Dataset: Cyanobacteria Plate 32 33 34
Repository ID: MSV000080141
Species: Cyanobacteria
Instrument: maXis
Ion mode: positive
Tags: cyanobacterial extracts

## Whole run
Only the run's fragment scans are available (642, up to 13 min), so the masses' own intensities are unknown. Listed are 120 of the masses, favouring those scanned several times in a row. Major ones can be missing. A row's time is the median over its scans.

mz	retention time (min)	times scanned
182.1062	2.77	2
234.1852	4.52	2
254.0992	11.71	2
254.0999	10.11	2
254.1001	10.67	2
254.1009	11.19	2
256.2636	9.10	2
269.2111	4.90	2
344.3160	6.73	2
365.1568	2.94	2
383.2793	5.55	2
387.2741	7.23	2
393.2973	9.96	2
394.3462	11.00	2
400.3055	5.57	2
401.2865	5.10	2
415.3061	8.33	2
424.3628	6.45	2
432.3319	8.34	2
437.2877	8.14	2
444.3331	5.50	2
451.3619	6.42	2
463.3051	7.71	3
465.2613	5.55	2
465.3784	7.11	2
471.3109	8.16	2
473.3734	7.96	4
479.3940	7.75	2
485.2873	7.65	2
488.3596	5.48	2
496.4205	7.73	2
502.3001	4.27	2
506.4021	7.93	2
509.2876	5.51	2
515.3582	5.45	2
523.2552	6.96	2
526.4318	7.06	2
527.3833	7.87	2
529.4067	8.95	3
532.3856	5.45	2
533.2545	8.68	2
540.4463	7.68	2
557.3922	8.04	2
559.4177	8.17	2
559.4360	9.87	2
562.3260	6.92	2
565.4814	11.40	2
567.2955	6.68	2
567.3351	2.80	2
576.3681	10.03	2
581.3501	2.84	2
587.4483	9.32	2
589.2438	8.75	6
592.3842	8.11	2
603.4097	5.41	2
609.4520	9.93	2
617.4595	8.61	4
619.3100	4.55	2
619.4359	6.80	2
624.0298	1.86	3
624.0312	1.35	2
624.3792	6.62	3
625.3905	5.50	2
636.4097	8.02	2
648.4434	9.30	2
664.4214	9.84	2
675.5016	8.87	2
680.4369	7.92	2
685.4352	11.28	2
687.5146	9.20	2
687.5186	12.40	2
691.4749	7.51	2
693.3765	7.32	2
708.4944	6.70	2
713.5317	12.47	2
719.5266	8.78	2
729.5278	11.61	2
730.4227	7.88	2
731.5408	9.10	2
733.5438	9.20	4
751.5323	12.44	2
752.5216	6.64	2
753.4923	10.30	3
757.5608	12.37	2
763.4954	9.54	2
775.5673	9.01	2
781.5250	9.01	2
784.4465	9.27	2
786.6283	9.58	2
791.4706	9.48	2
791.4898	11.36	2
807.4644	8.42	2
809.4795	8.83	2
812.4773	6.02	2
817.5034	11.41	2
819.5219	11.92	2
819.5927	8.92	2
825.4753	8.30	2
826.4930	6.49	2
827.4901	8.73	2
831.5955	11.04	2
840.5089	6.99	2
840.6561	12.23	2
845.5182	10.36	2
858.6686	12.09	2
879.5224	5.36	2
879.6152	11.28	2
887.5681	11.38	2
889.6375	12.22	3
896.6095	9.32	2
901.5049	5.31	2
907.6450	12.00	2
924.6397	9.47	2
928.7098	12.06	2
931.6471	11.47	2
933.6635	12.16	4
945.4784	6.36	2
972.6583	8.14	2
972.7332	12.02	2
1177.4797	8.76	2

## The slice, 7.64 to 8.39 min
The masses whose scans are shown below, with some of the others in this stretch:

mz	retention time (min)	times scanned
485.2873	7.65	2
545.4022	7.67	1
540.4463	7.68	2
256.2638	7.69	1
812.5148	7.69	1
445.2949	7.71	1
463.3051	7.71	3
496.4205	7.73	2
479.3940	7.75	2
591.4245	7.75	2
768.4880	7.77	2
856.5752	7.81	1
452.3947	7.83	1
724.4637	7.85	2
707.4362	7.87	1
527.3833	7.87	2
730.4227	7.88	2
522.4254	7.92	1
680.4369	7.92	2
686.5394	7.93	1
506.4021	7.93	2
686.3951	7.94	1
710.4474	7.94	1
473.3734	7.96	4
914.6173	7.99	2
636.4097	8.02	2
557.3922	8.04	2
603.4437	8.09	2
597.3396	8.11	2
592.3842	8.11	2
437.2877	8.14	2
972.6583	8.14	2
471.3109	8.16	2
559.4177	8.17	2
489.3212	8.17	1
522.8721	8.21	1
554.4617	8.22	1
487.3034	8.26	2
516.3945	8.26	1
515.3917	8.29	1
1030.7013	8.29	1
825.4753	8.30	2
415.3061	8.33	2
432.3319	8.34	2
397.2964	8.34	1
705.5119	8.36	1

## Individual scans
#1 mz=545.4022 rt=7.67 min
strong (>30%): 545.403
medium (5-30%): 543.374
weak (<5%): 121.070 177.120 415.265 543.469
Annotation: Tentative composition C28H58NaO8+. This ion alone may not settle the call.

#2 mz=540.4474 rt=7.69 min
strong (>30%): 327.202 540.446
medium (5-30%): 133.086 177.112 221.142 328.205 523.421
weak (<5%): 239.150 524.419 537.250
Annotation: Likely formula C28H58O8 ([M+NH4]+, ion C28H62NO8+).
Chance of each structure for C28H58O8 [M+NH4]+: CCCCCCCCCCCCCCOCCOCCOCCOCCOCCOCCOCCO (0.10) | CCCCCCCCCCCCC(C)OCCOCCOCCOCCOCCOCCOCCO (in silico) (0.04) | other (0.86)
Annotated peaks: m/z 540.446 C28H62NO8+ (precursor) | m/z 523.421 C28H59O8+ loss of NH3 | m/z 327.202 C14H31O8+

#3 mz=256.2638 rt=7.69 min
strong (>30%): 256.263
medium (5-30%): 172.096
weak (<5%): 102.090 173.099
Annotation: Tentative composition C16H34NO+. A better scan would help confirm this.

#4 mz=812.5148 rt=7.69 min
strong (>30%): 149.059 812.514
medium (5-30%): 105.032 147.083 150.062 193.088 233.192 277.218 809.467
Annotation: [M+NH4]+ of C43H70O13; a weak lead is CCCCCCCCc1ccc(OCCOCCOCCOCCOCCOCCOCCOCCOCCOCCOCCOC(=O)c2ccccc2)cc1 or something close to it. Class: Benzene and substituted derivatives. A better scan would help confirm this.
Chance of each structure for C43H70O13 [M+NH4]+: CCCCCCCCc1ccc(OCCOCCOCCOCCOCCOCCOCCOCCOCCOCCOCCOC(=O)c2ccccc2)cc1 (0.29) | CC(C)(C)CC(C)(C)c1ccc(OCCOCCOCCOCCOCCOCCOCCOCCOCCOCCOCCOC(=O)c2ccccc2)cc1 (in silico) (0.03) | other (0.68)
Annotated peaks: m/z 812.514 C43H74NO13+ (precursor) | m/z 149.059 C9H9O2+ | m/z 105.032 C7H5O+

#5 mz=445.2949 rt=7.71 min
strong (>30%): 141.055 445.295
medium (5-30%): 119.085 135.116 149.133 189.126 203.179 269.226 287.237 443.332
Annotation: Tentative composition C27H41O5+. A better scan would help confirm this.
Annotated peaks: m/z 445.295 C27H41O5+ (precursor) | m/z 287.237 C20H31O+ loss of C7H10O4 | m/z 269.226 C20H29+ loss of C7H12O5 | m/z 203.179 C15H23+ | m/z 149.133 C11H17+ | m/z 141.055 C7H9O3+ | m/z 135.116 C10H15+ | m/z 119.085 C9H11+

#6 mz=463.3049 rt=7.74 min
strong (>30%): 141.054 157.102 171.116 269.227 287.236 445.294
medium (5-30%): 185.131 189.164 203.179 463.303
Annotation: Tentative composition C27H43O6+.
Annotated peaks: m/z 463.303 C27H43O6+ (precursor) | m/z 445.294 C27H41O5+ loss of H2O | m/z 287.236 C20H31O+ loss of C7H12O5 | m/z 269.227 C20H29+ loss of C7H14O6 | m/z 203.179 C15H23+ | m/z 189.164 C14H21+ | m/z 171.116 C13H15+ | m/z 141.054 C7H9O3+

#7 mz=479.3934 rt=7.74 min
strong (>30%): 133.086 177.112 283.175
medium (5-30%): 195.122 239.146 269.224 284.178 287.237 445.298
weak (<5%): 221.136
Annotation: The ion is C26H55O7+. This ion alone may not settle the call.
Annotated peaks: m/z 283.175 C12H27O7+ loss of C14H28 | m/z 195.122 C8H19O5+

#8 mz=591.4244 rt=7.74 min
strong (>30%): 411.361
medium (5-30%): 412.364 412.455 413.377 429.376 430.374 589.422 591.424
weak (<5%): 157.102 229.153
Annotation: Likely formula C35H58O7 ([M+H]+, ion C35H59O7+).
Chance of each structure for C35H58O7 [M+H]+: CCC(CCC(C)C1CCC2C3C(=O)C=C4CC(OC5OC(CO)C(O)C(O)C5O)CCC4(C)C3CCC12C)C(C)C (0.47) | other (0.53)
Annotated peaks: m/z 413.377 C29H49O+ loss of C6H10O6 | m/z 411.361 C29H47O+ loss of C6H12O6

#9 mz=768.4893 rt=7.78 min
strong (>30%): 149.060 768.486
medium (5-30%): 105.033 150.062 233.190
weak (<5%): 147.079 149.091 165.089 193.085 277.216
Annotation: Likely formula C41H66O12 ([M+NH4]+, ion C41H70NO12+).
Chance of each structure for C41H66O12 [M+NH4]+: CCCCCCCCc1ccc(OCCOCCOCCOCCOCCOCCOCCOCCOCCOCCOC(=O)c2ccccc2)cc1 (0.46) | CC(C)(C)CC(C)(C)c1ccc(OCCOCCOCCOCCOCCOCCOCCOCCOCCOCCOC(=O)c2ccccc2)cc1 (in silico) (0.07) | other (0.47)
Annotated peaks: m/z 768.486 C41H70NO12+ (precursor) | m/z 233.190 C16H25O+ | m/z 149.060 C9H9O2+ | m/z 105.033 C7H5O+

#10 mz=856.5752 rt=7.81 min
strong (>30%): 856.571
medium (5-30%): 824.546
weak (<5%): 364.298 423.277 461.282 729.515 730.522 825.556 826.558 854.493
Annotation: Tentative composition C44H83NNaO13+.
Annotated peaks: m/z 856.571 C44H83NNaO13+ (precursor) | m/z 825.556 C43H80NNaO12+• | m/z 824.546 C43H79NNaO12+ loss of CH4O

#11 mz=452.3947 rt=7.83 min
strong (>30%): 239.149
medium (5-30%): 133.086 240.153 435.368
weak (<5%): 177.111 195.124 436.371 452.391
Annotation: [M+NH4]+ of C24H50O6; a weak lead is CCCCCCCCCCCCCCOCCOCCOCCOCCOCCO or something close to it.
Chance of each structure for C24H50O6 [M+NH4]+: CCCCCCCCCCCCCCOCCOCCOCCOCCOCCO (0.43) | CCCCCCCCCCCCC(C)OCCOCCOCCOCCOCCO (in silico) (0.05) | other (0.52)
Annotated peaks: m/z 452.391 C24H54NO6+ (precursor) | m/z 435.368 C24H51O6+ loss of NH3 | m/z 239.149 C10H23O6+

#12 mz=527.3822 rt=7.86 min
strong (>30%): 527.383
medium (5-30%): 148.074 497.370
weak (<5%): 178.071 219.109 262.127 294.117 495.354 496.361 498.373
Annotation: Losses from the precursor: CH2O to 497.370, CH4O to 495.354. No confident formula. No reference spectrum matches.

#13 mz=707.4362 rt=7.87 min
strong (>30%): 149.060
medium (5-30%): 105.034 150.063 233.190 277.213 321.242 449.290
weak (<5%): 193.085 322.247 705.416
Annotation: [M+H]+ of C39H62O11; a weak lead is CCCCCCCCc1ccc(OCCOCCOCCOCCOCCOCCOCCOCCOCCOC(=O)c2ccccc2)cc1 or something close to it.
Chance of each structure for C39H62O11 [M+H]+: CCCCCCCCc1ccc(OCCOCCOCCOCCOCCOCCOCCOCCOCCOC(=O)c2ccccc2)cc1 (0.23) | CC(C)(C)CC(C)(C)c1ccc(OCCOCCOCCOCCOCCOCCOCCOCCOCCOC(=O)c2ccccc2)cc1 (in silico) (0.09) | other (0.68)
Annotated peaks: m/z 449.290 C26H41O6+ | m/z 321.242 C20H33O3+ | m/z 233.190 C16H25O+ | m/z 193.085 C11H13O3+ | m/z 149.060 C9H9O2+ | m/z 105.034 C7H5O+

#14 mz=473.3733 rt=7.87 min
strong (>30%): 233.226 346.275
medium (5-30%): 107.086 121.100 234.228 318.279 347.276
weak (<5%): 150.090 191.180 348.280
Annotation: Tentative composition C29H49N2O3+.
Annotated peaks: m/z 346.275 C22H36NO2+ loss of C7H13NO | m/z 318.279 C21H36NO+ loss of C8H13NO2 | m/z 233.226 C17H29+ | m/z 107.086 C8H11+

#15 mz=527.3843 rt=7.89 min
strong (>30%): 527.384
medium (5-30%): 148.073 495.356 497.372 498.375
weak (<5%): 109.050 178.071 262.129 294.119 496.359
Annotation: Losses from the precursor: CH2O to 497.372, CH4O to 495.356. No confident formula. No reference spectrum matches.

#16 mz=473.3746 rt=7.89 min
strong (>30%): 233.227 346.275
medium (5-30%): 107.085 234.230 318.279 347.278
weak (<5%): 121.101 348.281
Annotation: Tentative composition C29H49N2O3+.
Annotated peaks: m/z 346.275 C22H36NO2+ loss of C7H13NO | m/z 318.279 C21H36NO+ loss of C8H13NO2 | m/z 233.227 C17H29+ | m/z 107.085 C8H11+

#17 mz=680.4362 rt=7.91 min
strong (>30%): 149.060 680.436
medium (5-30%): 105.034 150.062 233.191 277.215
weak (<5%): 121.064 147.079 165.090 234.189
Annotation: [M+NH4]+ of C37H58O10; best candidate, uncertain: CCCCCCCCc1ccc(OCCOCCOCCOCCOCCOCCOCCOCCOC(=O)c2ccccc2)cc1.
Chance of each structure for C37H58O10 [M+NH4]+: CCCCCCCCc1ccc(OCCOCCOCCOCCOCCOCCOCCOCCOC(=O)c2ccccc2)cc1 (0.67) | other (0.33)
Annotated peaks: m/z 680.436 C37H62NO10+ (precursor) | m/z 277.215 C18H29O2+ | m/z 233.191 C16H25O+ | m/z 149.060 C9H9O2+ | m/z 147.079 C10H11O+ | m/z 121.064 C8H9O+ | m/z 105.034 C7H5O+

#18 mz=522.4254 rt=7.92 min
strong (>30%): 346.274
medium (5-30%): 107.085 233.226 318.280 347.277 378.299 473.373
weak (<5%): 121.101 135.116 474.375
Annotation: Small ions: 107.085 C8H11+. Formula candidates: C30H56N3O4+ 0.11. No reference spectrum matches.

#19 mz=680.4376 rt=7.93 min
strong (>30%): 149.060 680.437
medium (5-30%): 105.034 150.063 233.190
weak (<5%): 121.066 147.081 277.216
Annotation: [M+NH4]+ of C37H58O10; best candidate, uncertain: CCCCCCCCc1ccc(OCCOCCOCCOCCOCCOCCOCCOCCOC(=O)c2ccccc2)cc1.
Chance of each structure for C37H58O10 [M+NH4]+: CCCCCCCCc1ccc(OCCOCCOCCOCCOCCOCCOCCOCCOC(=O)c2ccccc2)cc1 (0.68) | other (0.32)
Annotated peaks: m/z 680.437 C37H62NO10+ (precursor) | m/z 233.190 C16H25O+ | m/z 149.060 C9H9O2+ | m/z 105.034 C7H5O+

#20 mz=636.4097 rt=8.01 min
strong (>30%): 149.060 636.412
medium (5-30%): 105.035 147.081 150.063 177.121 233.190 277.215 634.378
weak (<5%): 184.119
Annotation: Likely formula C35H54O9 ([M+NH4]+, ion C35H58NO9+). Class: Benzene and substituted derivatives.
Chance of each structure for C35H54O9 [M+NH4]+: CC(C)(C)CC(C)(C)c1ccc(OCCOCCOCCOCCOCCOCCOCCOC(=O)c2ccccc2)cc1 (in silico) (0.17) | CCCCCCCCc1ccc(OCCOCCOCCOCCOCCOCCOCCOC(=O)c2ccccc2)cc1 (0.04) | other (0.79)
Annotated peaks: m/z 636.412 C35H58NO9+ (precursor) | m/z 277.215 C18H29O2+ | m/z 233.190 C16H25O+ | m/z 149.060 C9H9O2+ | m/z 147.081 C10H11O+

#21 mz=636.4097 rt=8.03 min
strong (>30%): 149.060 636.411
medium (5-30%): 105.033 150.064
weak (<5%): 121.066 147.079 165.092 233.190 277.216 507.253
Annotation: Likely formula C35H54O9 ([M+NH4]+, ion C35H58NO9+). Class: Benzene and substituted derivatives.
Chance of each structure for C35H54O9 [M+NH4]+: CC(C)(C)CC(C)(C)c1ccc(OCCOCCOCCOCCOCCOCCOCCOC(=O)c2ccccc2)cc1 (in silico) (0.17) | CCCCCCCCc1ccc(OCCOCCOCCOCCOCCOCCOCCOC(=O)c2ccccc2)cc1 (0.04) | other (0.79)
Annotated peaks: m/z 636.411 C35H58NO9+ (precursor) | m/z 277.216 C18H29O2+ | m/z 233.190 C16H25O+ | m/z 149.060 C9H9O2+ | m/z 105.033 C7H5O+

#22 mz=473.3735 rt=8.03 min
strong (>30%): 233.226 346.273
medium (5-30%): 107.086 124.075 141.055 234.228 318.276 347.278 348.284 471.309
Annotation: Tentative composition C29H49N2O3+.
Annotated peaks: m/z 346.273 C22H36NO2+ loss of C7H13NO | m/z 233.226 C17H29+ | m/z 141.055 C7H9O3+ | m/z 124.075 C7H10NO+ | m/z 107.086 C8H11+

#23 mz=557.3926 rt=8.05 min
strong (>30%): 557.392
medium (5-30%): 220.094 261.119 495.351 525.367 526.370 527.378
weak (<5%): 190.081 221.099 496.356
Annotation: Likely formula C31H54N2O5 ([M+Na]+, ion C31H54N2NaO5+).
Chance of each structure for C31H54N2O5 [M+Na]+: CCCCCCCCCC(C)=CC(CC=CCCC(=O)N(C)C(COC)C(=O)N1CCCC1C(C)=O)OC (0.33) | other (0.67)
Annotated peaks: m/z 557.392 C31H54N2NaO5+ (precursor) | m/z 527.378 C30H52N2NaO4+ loss of CH2O | m/z 525.367 C30H50N2NaO4+ loss of CH4O | m/z 261.119 C12H18N2NaO3+ | m/z 220.094 C10H15NNaO3+

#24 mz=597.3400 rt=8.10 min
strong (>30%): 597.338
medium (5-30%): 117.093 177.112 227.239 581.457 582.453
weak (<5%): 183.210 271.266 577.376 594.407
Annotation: The ion is C33H50NaO8+. This ion alone may not settle the call.

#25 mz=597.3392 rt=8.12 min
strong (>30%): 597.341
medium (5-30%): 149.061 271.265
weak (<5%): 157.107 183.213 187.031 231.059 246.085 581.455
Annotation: The ion is C33H50NaO8+. This ion alone may not settle the call.

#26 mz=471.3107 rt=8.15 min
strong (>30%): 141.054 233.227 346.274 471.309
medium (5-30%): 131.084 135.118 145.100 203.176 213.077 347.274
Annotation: Tentative composition C29H43O5+. This ion alone may not settle the call.

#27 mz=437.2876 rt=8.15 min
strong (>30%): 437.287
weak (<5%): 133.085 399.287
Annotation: Tentative composition C23H42NaO6+. This ion alone may not settle the call.

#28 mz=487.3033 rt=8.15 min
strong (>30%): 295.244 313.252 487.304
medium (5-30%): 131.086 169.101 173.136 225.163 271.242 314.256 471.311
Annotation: Tentative composition C27H44NaO6+. A better scan would help confirm this.
Annotated peaks: m/z 487.304 C27H44NaO6+ (precursor) | m/z 295.244 C22H31+ | m/z 271.242 C20H31+ | m/z 225.163 C17H21+ | m/z 169.101 C13H13+ | m/z 131.086 C10H11+

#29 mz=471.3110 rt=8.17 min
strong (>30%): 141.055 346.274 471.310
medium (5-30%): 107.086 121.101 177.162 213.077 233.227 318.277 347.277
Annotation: Tentative composition C29H43O5+.
Annotated peaks: m/z 471.310 C29H43O5+ (precursor) | m/z 233.227 C17H29+ | m/z 177.162 C13H21+ | m/z 141.055 C7H9O3+ | m/z 121.101 C9H13+ | m/z 107.086 C8H11+

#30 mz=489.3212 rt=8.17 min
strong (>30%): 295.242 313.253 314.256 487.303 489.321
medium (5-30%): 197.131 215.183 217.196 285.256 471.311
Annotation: Tentative composition C29H45O6+.
Annotated peaks: m/z 489.321 C29H45O6+ (precursor) | m/z 471.311 C29H43O5+ loss of H2O | m/z 313.253 C22H33O+ loss of C7H12O5 | m/z 295.242 C22H31+ loss of C7H14O6 | m/z 285.256 C21H33+ | m/z 217.196 C16H25+ | m/z 197.131 C15H17+

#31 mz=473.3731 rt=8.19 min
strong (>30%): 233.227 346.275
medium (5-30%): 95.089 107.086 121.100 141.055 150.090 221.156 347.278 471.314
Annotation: Tentative composition C29H49N2O3+.
Annotated peaks: m/z 346.275 C22H36NO2+ loss of C7H13NO | m/z 233.227 C17H29+ | m/z 150.090 C9H12NO+ | m/z 141.055 C7H9O3+ | m/z 121.100 C9H13+ | m/z 107.086 C8H11+

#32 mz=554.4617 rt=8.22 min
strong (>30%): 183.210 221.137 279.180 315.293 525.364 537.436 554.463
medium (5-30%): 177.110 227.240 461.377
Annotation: Losses from the precursor: NH3 to 537.436. No confident formula. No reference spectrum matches.

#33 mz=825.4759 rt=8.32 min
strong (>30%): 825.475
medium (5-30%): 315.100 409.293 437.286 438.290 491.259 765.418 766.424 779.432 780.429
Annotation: Losses from the precursor: C2H6O to 779.432. No confident formula. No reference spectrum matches.

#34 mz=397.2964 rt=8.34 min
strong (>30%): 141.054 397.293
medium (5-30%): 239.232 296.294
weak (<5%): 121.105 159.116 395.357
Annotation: Likely formula C23H40O5 ([M+H]+, ion C23H41O5+).
Annotated peaks: m/z 397.293 C23H41O5+ (precursor) | m/z 159.116 C12H15+ | m/z 141.054 C7H9O3+

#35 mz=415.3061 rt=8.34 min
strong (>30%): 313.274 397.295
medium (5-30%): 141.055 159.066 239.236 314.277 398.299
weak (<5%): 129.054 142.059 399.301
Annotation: Tentative composition C23H43O6+.
Annotated peaks: m/z 397.295 C23H41O5+ loss of H2O | m/z 313.274 C19H37O3+ loss of C4H6O3 | m/z 239.236 C16H31O+ loss of C7H12O5 | m/z 159.066 C7H11O4+ | m/z 141.055 C7H9O3+

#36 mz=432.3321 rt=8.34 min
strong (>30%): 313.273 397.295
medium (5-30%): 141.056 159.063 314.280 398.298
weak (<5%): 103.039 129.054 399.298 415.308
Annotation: Tentative composition C23H46NO6+.
Annotated peaks: m/z 415.308 C23H43O6+ loss of NH3 | m/z 397.295 C23H41O5+ loss of H2O + NH3 | m/z 313.273 C19H37O3+ loss of C4H9NO3

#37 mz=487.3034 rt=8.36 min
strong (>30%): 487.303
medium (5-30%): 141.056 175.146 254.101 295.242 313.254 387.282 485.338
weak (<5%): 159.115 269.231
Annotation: Tentative composition C27H44NaO6+. A better scan would help confirm this.
Annotated peaks: m/z 487.303 C27H44NaO6+ (precursor) | m/z 313.254 C22H33O+ loss of C5H11NaO5 | m/z 295.242 C22H31+ | m/z 141.056 C7H9O3+

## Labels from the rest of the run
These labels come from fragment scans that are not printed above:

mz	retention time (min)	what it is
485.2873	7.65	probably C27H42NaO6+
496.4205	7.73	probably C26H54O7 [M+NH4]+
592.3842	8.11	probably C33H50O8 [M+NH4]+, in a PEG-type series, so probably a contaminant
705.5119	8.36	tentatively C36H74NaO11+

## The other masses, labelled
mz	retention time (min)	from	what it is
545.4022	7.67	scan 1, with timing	probably [M+Na]+ of the molecule that gives 540.4463 (C28H58O8)
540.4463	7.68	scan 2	probably C28H58O8 [M+NH4]+
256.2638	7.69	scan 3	tentatively C16H34NO+
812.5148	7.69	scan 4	tentatively CCCCCCCCc1ccc(OCCOCCOCCOCCOCCOCCOCCOCCOCCOCCOCCOC(=O)c2ccccc2)cc1 or an isomer, C43H70O13 [M+NH4]+, usually a lab contaminant
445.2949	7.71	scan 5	tentatively C27H41O5+
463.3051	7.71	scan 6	tentatively C27H43O6+
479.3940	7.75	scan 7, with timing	probably [M+H]+ of the molecule that gives 496.4205 (C26H54O7)
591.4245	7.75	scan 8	probably C35H58O7 [M+H]+
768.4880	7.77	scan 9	probably C41H66O12 [M+NH4]+, in a PEG-type series, so probably a contaminant
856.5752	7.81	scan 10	tentatively C44H83NNaO13+
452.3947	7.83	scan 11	tentatively CCCCCCCCCCCCCCOCCOCCOCCOCCOCCO or an isomer, C24H50O6 [M+NH4]+, usually a lab contaminant
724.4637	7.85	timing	probably [M+NH4]+ of the molecule that gives 707.4362 (C39H62O11), usually a lab contaminant
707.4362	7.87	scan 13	tentatively CCCCCCCCc1ccc(OCCOCCOCCOCCOCCOCCOCCOCCOCCOC(=O)c2ccccc2)cc1 or an isomer, C39H62O11 [M+H]+, usually a lab contaminant
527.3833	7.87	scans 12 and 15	not assigned
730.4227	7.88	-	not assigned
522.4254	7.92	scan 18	not assigned
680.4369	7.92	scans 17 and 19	tentatively CCCCCCCCc1ccc(OCCOCCOCCOCCOCCOCCOCCOCCOC(=O)c2ccccc2)cc1, C37H58O10 [M+NH4]+, usually a lab contaminant
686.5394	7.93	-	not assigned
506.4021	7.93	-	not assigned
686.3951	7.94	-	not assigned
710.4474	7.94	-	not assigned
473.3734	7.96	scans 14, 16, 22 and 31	tentatively C29H49N2O3+
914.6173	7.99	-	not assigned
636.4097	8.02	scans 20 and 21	probably C35H54O9 [M+NH4]+, in a PEG-type series, so probably a contaminant
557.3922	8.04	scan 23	probably C31H54N2O5 [M+Na]+
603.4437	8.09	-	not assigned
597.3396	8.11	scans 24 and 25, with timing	probably [M+Na]+ of the molecule that gives 592.3842 (C33H50O8), in a PEG-type series, so probably a contaminant
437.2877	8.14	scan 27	tentatively C23H42NaO6+
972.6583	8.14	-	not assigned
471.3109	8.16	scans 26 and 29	tentatively C29H43O5+
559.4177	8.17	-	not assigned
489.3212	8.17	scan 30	tentatively C29H45O6+
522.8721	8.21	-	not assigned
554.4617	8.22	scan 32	not assigned
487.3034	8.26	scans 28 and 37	tentatively C27H44NaO6+
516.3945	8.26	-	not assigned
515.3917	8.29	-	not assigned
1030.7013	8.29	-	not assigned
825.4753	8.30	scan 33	not assigned
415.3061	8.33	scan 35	tentatively C23H43O6+
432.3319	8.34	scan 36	tentatively C23H46NO6+
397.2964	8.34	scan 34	probably C23H40O5 [M+H]+

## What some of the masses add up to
- At 7.68 min, 2 masses probably come from one molecule, C28H58O8: 540.4463 [M+NH4]+ and 545.4022 [M+Na]+.
- At 7.73 min, 2 masses probably come from one molecule, C26H54O7: 496.4205 [M+NH4]+ and 479.3940 [M+H]+.
- At 7.87 min, 2 masses probably come from one molecule, tentatively CCCCCCCCc1ccc(OCCOCCOCCOCCOCCOCCOCCOCCOCCOC(=O)c2ccccc2)cc1 or an isomer (C39H62O11), usually a lab contaminant: 707.4362 [M+H]+ and 724.4637 [M+NH4]+.
- At 8.11 min, 2 masses probably come from one molecule, C33H50O8, in a PEG-type series, so probably a contaminant: 592.3842 [M+NH4]+ and 597.3396 [M+Na]+.